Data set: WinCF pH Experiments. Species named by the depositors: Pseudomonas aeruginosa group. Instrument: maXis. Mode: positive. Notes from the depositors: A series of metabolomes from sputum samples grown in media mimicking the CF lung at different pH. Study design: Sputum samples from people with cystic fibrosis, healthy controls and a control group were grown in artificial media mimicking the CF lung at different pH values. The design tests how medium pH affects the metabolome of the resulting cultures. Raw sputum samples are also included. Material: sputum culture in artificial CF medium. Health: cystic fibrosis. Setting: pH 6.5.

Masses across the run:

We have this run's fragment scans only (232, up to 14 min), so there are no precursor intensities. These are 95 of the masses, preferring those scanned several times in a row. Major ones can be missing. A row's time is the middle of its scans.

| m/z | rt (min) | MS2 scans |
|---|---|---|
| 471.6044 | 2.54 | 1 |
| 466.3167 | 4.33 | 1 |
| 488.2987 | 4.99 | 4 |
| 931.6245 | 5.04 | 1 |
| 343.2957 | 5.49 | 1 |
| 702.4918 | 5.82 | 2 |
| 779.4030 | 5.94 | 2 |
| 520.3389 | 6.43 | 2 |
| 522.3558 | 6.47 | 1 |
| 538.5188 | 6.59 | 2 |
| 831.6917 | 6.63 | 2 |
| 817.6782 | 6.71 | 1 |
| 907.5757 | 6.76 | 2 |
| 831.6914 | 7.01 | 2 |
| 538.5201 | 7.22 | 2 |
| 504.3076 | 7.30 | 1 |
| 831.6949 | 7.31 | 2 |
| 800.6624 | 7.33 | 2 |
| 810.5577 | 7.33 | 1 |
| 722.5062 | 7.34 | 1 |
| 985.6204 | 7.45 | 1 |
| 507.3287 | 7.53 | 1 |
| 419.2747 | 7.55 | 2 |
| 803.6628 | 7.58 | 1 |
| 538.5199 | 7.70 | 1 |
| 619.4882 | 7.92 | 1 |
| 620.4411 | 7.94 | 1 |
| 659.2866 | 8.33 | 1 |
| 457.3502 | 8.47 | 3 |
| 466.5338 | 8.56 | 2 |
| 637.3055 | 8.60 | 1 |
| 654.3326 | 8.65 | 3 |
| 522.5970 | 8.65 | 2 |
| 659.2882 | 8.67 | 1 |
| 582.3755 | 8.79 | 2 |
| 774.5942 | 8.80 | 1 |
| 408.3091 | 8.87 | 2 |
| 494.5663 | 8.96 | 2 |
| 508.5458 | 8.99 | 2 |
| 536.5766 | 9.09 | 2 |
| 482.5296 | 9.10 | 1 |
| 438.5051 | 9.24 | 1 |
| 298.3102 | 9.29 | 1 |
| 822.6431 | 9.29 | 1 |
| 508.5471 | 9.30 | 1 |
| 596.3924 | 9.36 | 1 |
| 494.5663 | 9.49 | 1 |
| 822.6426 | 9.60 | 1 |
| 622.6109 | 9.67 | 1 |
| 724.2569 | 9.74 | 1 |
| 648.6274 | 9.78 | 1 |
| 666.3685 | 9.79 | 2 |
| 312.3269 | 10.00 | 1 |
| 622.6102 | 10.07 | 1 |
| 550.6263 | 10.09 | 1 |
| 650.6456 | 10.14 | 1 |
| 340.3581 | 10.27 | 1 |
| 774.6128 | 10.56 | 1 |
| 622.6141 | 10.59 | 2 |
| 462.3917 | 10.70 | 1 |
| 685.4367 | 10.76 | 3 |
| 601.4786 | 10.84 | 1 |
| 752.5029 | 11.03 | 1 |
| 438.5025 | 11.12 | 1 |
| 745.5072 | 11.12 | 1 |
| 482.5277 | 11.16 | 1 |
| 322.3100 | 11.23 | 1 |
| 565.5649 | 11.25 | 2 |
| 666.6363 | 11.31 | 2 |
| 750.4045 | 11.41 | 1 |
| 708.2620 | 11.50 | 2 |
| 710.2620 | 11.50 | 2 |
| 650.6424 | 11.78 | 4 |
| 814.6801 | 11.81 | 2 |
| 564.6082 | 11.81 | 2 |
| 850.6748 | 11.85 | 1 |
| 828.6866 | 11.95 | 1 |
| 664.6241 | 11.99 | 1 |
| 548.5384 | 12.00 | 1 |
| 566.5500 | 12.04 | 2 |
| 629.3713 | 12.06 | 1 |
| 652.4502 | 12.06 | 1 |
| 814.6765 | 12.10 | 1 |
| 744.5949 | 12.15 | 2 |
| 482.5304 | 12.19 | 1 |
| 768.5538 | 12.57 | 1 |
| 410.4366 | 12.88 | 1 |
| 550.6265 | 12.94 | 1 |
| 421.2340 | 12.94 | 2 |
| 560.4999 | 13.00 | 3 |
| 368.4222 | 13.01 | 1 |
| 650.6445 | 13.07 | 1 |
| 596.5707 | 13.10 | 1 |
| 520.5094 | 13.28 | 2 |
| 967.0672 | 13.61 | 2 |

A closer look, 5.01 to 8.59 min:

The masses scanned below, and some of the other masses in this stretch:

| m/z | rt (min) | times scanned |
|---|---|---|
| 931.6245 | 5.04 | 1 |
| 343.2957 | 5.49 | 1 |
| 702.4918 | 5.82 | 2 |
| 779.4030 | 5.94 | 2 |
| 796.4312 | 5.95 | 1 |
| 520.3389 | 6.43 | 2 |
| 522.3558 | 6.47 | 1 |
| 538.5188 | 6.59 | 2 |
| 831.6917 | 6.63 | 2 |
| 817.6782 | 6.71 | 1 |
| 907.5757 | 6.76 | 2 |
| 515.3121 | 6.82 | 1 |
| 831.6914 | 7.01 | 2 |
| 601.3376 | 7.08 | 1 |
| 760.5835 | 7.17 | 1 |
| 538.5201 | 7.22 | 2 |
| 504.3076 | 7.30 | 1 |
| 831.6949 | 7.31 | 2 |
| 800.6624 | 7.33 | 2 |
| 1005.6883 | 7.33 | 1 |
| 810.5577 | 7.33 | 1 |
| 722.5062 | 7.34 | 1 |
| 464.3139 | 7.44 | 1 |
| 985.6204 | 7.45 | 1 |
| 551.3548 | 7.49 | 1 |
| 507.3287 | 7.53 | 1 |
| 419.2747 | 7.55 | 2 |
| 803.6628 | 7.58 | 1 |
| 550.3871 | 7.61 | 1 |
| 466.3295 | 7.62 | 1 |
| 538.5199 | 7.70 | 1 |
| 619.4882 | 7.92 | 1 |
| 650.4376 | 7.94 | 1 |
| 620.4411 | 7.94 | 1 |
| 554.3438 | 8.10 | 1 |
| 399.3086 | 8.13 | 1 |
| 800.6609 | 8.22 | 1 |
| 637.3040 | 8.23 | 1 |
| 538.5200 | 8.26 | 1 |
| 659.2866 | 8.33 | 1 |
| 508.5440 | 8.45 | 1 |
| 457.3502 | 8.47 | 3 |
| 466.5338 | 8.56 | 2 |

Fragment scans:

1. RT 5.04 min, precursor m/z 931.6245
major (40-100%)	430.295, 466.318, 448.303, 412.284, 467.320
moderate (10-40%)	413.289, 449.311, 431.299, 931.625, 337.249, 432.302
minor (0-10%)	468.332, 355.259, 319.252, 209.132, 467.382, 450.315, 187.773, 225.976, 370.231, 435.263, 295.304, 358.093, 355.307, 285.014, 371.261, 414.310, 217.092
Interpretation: Composition C52H87N2O12+; not identified further. Estimated probability 1.00. Class: Steroids and steroid derivatives.
Assigned peaks:
- 209.132 C16H17+
- 337.249 C19H33N2O3+
- 355.259 C19H35N2O4+
- 358.093 C18H16NO7+
- 412.284 C26H38NO3+
- 430.295 C26H40NO4+
- 435.263 C27H35N2O3+
- 448.303 C26H42NO5+
- 449.311 C23H45O8+
- 467.320 C23H47O9+
- 467.382 C27H51N2O4+
- 468.332 C26H46NO6+
- 931.625 precursor

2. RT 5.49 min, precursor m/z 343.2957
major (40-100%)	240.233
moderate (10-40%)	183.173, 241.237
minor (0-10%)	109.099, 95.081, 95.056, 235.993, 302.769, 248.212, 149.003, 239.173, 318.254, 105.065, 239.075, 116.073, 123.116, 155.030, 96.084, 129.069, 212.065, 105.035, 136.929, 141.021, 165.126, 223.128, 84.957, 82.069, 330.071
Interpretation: Composition C19H39N2O3+; not identified further. Estimated probability 1.00. Class: Carboxylic acids and derivatives.
Assigned peaks:
- 105.065 C3H9N2O2+
- 183.173 C12H23O+
- 240.233 C15H30NO+

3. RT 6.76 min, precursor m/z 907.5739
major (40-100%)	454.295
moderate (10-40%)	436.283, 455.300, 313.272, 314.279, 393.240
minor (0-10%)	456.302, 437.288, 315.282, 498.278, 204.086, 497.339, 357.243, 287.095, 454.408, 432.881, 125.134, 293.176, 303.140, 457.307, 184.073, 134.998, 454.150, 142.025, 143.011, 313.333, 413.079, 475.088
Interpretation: Composition C42H89N2O14P2+; not identified further. Estimated probability 1.00. Class: Glycerophospholipids.
Assigned peaks:
- 204.086 C8H14NO5+
- 313.272 C19H37O3+

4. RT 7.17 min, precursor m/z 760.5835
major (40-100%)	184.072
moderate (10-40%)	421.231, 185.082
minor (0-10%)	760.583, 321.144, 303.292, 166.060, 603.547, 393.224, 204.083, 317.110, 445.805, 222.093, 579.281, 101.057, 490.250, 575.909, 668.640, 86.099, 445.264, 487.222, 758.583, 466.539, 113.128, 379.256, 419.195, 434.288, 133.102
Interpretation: PC 34:1, C42H82NO8P, [M+H]+; phosphatidylcholine by its class-specific fragments.
Assigned peaks:
- 133.102 C10H13+
- 185.082 C9H13O4+
- 321.144 C14H26O6P+
- 603.547 C36H76O4P+
- 760.583 precursor

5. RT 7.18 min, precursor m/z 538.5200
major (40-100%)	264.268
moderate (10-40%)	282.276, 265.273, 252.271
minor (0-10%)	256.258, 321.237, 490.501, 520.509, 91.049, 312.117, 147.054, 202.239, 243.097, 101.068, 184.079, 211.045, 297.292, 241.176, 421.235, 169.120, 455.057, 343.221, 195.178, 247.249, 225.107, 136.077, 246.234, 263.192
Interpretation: Probably Cer 34:1;O2, C34H67NO3, as [M+H]+. Estimated probability 0.90.
Assigned peaks:
- 264.268 C18H34N+
- 520.509 C34H66NO2+

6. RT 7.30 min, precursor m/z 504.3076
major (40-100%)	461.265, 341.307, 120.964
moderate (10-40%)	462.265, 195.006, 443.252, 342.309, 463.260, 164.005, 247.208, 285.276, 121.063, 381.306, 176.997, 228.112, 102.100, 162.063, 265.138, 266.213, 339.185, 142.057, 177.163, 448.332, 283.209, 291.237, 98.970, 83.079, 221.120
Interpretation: A weak lead: LPE 18:0, C23H48NO7P, [M+Na]+.

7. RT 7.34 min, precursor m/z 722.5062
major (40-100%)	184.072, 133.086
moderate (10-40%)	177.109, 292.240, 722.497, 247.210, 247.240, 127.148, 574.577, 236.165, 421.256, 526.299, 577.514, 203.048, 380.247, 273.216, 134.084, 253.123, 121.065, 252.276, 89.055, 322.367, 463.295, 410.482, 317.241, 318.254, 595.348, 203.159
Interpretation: Fragments with one fitting formula: 133.086 C6H13O3+, 127.148 C9H19+. Often a marker: 133.086 (polyethylene glycol unit); isomers are possible.

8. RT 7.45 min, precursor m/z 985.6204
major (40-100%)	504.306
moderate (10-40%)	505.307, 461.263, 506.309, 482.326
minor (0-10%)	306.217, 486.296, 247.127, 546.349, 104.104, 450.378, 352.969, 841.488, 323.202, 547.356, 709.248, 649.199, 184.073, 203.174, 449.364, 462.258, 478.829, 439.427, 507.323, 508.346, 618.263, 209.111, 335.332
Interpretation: Best ion formula, uncertain: C46H96N2NaO14P2+. This scan alone may not settle the call. Estimated probability 0.77.
Assigned peaks:
- 203.174 C10H23N2O2+
- 247.127 C8H20N2NaO5+
- 335.332 C23H43O+
- 450.378 C24H52NO6+

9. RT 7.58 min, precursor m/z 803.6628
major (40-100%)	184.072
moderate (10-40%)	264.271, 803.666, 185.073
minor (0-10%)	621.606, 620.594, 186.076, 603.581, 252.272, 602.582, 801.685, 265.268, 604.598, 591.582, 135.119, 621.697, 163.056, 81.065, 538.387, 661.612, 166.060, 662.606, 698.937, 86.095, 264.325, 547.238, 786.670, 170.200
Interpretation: Best ion formula, uncertain: C45H92N2O7P+. Estimated probability 0.75.
Assigned peaks:
- 604.598 C40H78NO2+
- 620.594 C40H78NO3+
- 803.666 precursor

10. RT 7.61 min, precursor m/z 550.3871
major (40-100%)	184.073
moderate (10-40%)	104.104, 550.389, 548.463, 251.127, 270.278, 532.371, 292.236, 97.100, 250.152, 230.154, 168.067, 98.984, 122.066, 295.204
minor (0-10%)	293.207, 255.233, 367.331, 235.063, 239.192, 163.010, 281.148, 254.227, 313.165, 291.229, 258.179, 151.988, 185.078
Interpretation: Probably LPC 20:1, C28H56NO7P, as [M+H]+. Estimated probability 0.75.
Assigned peaks:
- 97.100 C7H13+
- 98.984 H4O4P+
- 230.154 C15H20NO+
- 251.127 C14H19O4+
- 255.233 C16H31O2+
- 270.278 C17H36NO+
- 550.389 precursor

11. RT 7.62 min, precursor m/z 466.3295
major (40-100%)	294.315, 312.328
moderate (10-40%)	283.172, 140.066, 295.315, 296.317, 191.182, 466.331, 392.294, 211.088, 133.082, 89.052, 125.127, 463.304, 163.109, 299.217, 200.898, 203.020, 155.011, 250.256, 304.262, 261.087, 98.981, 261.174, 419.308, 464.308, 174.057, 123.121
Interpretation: Best ion formula, uncertain: C23H49NO6P+.

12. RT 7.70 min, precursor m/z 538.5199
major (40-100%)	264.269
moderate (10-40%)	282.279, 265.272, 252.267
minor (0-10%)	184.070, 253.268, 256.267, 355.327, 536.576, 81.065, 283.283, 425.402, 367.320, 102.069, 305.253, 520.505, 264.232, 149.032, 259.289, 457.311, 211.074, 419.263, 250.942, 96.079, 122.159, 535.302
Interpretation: Lipid: Cer 18:1;O2/16:0 (C34H67NO3, [M+H]+).
Assigned peaks:
- 264.269 C18H34N+
- 282.279 C18H36NO+
- 367.320 C23H43O3+

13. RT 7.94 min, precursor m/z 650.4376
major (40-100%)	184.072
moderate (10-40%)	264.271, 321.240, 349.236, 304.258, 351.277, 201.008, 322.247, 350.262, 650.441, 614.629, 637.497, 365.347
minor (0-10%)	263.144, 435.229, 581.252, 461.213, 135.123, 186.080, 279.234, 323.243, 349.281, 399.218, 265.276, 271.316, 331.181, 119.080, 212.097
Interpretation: A weak lead: PC 25:1;O, C33H64NO9P, [M+H]+. This scan alone may not settle the call. Estimated probability 0.69.
Assigned peaks:
- 263.144 C19H19O+
- 323.243 C16H35O6+
- 349.236 C21H33O4+
- 351.277 C21H37NO3+•
- 650.441 precursor

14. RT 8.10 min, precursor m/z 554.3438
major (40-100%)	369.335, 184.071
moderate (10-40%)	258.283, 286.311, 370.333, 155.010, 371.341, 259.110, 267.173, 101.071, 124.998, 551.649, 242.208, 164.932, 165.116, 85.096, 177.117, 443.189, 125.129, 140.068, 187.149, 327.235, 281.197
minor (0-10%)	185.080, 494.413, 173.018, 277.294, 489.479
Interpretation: Best ion formula, uncertain: C26H53NO9P+.

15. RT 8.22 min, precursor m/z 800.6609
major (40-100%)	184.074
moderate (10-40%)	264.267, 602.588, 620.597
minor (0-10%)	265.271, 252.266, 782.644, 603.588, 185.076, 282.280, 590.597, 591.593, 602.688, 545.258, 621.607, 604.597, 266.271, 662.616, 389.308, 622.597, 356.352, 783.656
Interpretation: Level 3: C46H89NO9 | [M+H]+ | HexCer 40:1;O3 or isomer. (hexosylceramide).
Assigned peaks:
- 264.267 C18H34N+
- 602.588 C40H76NO2+
- 620.597 C40H78NO3+

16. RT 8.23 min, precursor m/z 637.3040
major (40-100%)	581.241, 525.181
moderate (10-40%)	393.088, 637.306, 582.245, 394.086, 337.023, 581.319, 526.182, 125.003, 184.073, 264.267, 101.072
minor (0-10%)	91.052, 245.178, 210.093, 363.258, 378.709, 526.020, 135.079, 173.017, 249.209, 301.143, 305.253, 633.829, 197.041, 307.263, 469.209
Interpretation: Mass differences fit C4H8 to 581.241. Fragments with one fitting formula: 101.072 C4H9N2O+.

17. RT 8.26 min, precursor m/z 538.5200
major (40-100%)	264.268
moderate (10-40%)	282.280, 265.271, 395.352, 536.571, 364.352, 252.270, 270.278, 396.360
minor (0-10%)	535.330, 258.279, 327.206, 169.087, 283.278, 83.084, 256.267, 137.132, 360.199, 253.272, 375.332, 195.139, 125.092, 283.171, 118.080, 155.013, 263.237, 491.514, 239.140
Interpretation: Lipid: Cer 18:1;O2/16:0 (C34H67NO3, [M+H]+).
Assigned peaks:
- 137.132 C10H17+
- 195.139 C12H19O2+
- 258.279 C16H36NO+
- 264.268 C18H34N+
- 270.278 C17H36NO+
- 282.280 C18H36NO+
- 395.352 C25H47O3+

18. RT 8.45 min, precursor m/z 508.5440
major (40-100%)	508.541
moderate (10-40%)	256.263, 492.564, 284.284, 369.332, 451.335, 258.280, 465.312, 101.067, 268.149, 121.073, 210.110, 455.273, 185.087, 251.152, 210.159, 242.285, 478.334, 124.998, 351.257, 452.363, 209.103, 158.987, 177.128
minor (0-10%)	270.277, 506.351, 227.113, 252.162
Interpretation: Best ion formula, uncertain: C34H70NO+. This scan alone may not settle the call. Much of the strong signal is not assigned to this ion.

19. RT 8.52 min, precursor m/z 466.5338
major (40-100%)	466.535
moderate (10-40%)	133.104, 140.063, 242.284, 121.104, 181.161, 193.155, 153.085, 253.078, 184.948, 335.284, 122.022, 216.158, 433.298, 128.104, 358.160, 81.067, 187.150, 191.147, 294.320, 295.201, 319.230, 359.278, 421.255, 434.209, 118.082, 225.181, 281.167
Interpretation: Best ion formula, uncertain: C32H68N+. Much of the strong signal is not assigned to this ion.

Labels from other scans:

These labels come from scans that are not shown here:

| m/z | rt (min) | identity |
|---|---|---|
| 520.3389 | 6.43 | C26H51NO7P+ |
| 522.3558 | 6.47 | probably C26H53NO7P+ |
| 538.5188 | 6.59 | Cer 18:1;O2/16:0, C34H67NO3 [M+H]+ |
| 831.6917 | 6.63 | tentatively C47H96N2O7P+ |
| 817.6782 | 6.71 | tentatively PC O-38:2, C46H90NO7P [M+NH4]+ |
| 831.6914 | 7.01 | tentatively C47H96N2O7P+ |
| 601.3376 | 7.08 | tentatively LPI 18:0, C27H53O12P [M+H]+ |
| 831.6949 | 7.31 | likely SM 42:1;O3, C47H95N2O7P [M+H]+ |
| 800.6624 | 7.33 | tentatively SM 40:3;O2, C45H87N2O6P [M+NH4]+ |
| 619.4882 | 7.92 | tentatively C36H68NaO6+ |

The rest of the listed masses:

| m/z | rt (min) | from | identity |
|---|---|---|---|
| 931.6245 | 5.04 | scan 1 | C52H87N2O12+ |
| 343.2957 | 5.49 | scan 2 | C19H39N2O3+ |
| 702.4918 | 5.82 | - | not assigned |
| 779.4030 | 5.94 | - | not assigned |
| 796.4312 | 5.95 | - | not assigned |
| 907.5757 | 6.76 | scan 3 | C42H89N2O14P2+ |
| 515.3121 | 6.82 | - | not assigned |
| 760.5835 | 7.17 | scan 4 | PC 34:1, C42H82NO8P [M+H]+ |
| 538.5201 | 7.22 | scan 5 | likely Cer 34:1;O2, C34H67NO3 [M+H]+ |
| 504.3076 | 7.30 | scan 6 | tentatively LPE 18:0, C23H48NO7P [M+Na]+ |
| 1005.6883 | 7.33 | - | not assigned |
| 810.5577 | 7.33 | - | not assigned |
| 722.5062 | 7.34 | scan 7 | not assigned |
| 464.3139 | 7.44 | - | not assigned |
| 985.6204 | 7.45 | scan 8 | tentatively C46H96N2NaO14P2+ |
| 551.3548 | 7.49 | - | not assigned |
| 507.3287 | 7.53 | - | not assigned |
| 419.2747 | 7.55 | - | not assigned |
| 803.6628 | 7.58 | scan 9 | tentatively C45H92N2O7P+ |
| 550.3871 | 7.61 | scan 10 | likely LPC 20:1, C28H56NO7P [M+H]+ |
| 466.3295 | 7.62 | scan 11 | tentatively C23H49NO6P+ |
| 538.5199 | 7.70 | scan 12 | Cer 18:1;O2/16:0, C34H67NO3 [M+H]+ |
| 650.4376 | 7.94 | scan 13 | tentatively PC 25:1;O, C33H64NO9P [M+H]+ |
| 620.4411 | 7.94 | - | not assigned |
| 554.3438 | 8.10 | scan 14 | tentatively C26H53NO9P+ |
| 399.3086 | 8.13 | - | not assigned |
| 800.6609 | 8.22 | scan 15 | tentatively HexCer 40:1;O3 or an isomer, C46H89NO9 [M+H]+ |
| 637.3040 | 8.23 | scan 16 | not assigned |
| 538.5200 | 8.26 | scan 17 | Cer 18:1;O2/16:0, C34H67NO3 [M+H]+ |
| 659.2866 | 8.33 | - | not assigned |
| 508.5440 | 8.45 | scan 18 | tentatively C34H70NO+ (the spectrum may be mixed) |
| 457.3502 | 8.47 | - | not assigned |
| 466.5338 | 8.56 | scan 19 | tentatively C32H68N+ (the spectrum may be mixed) |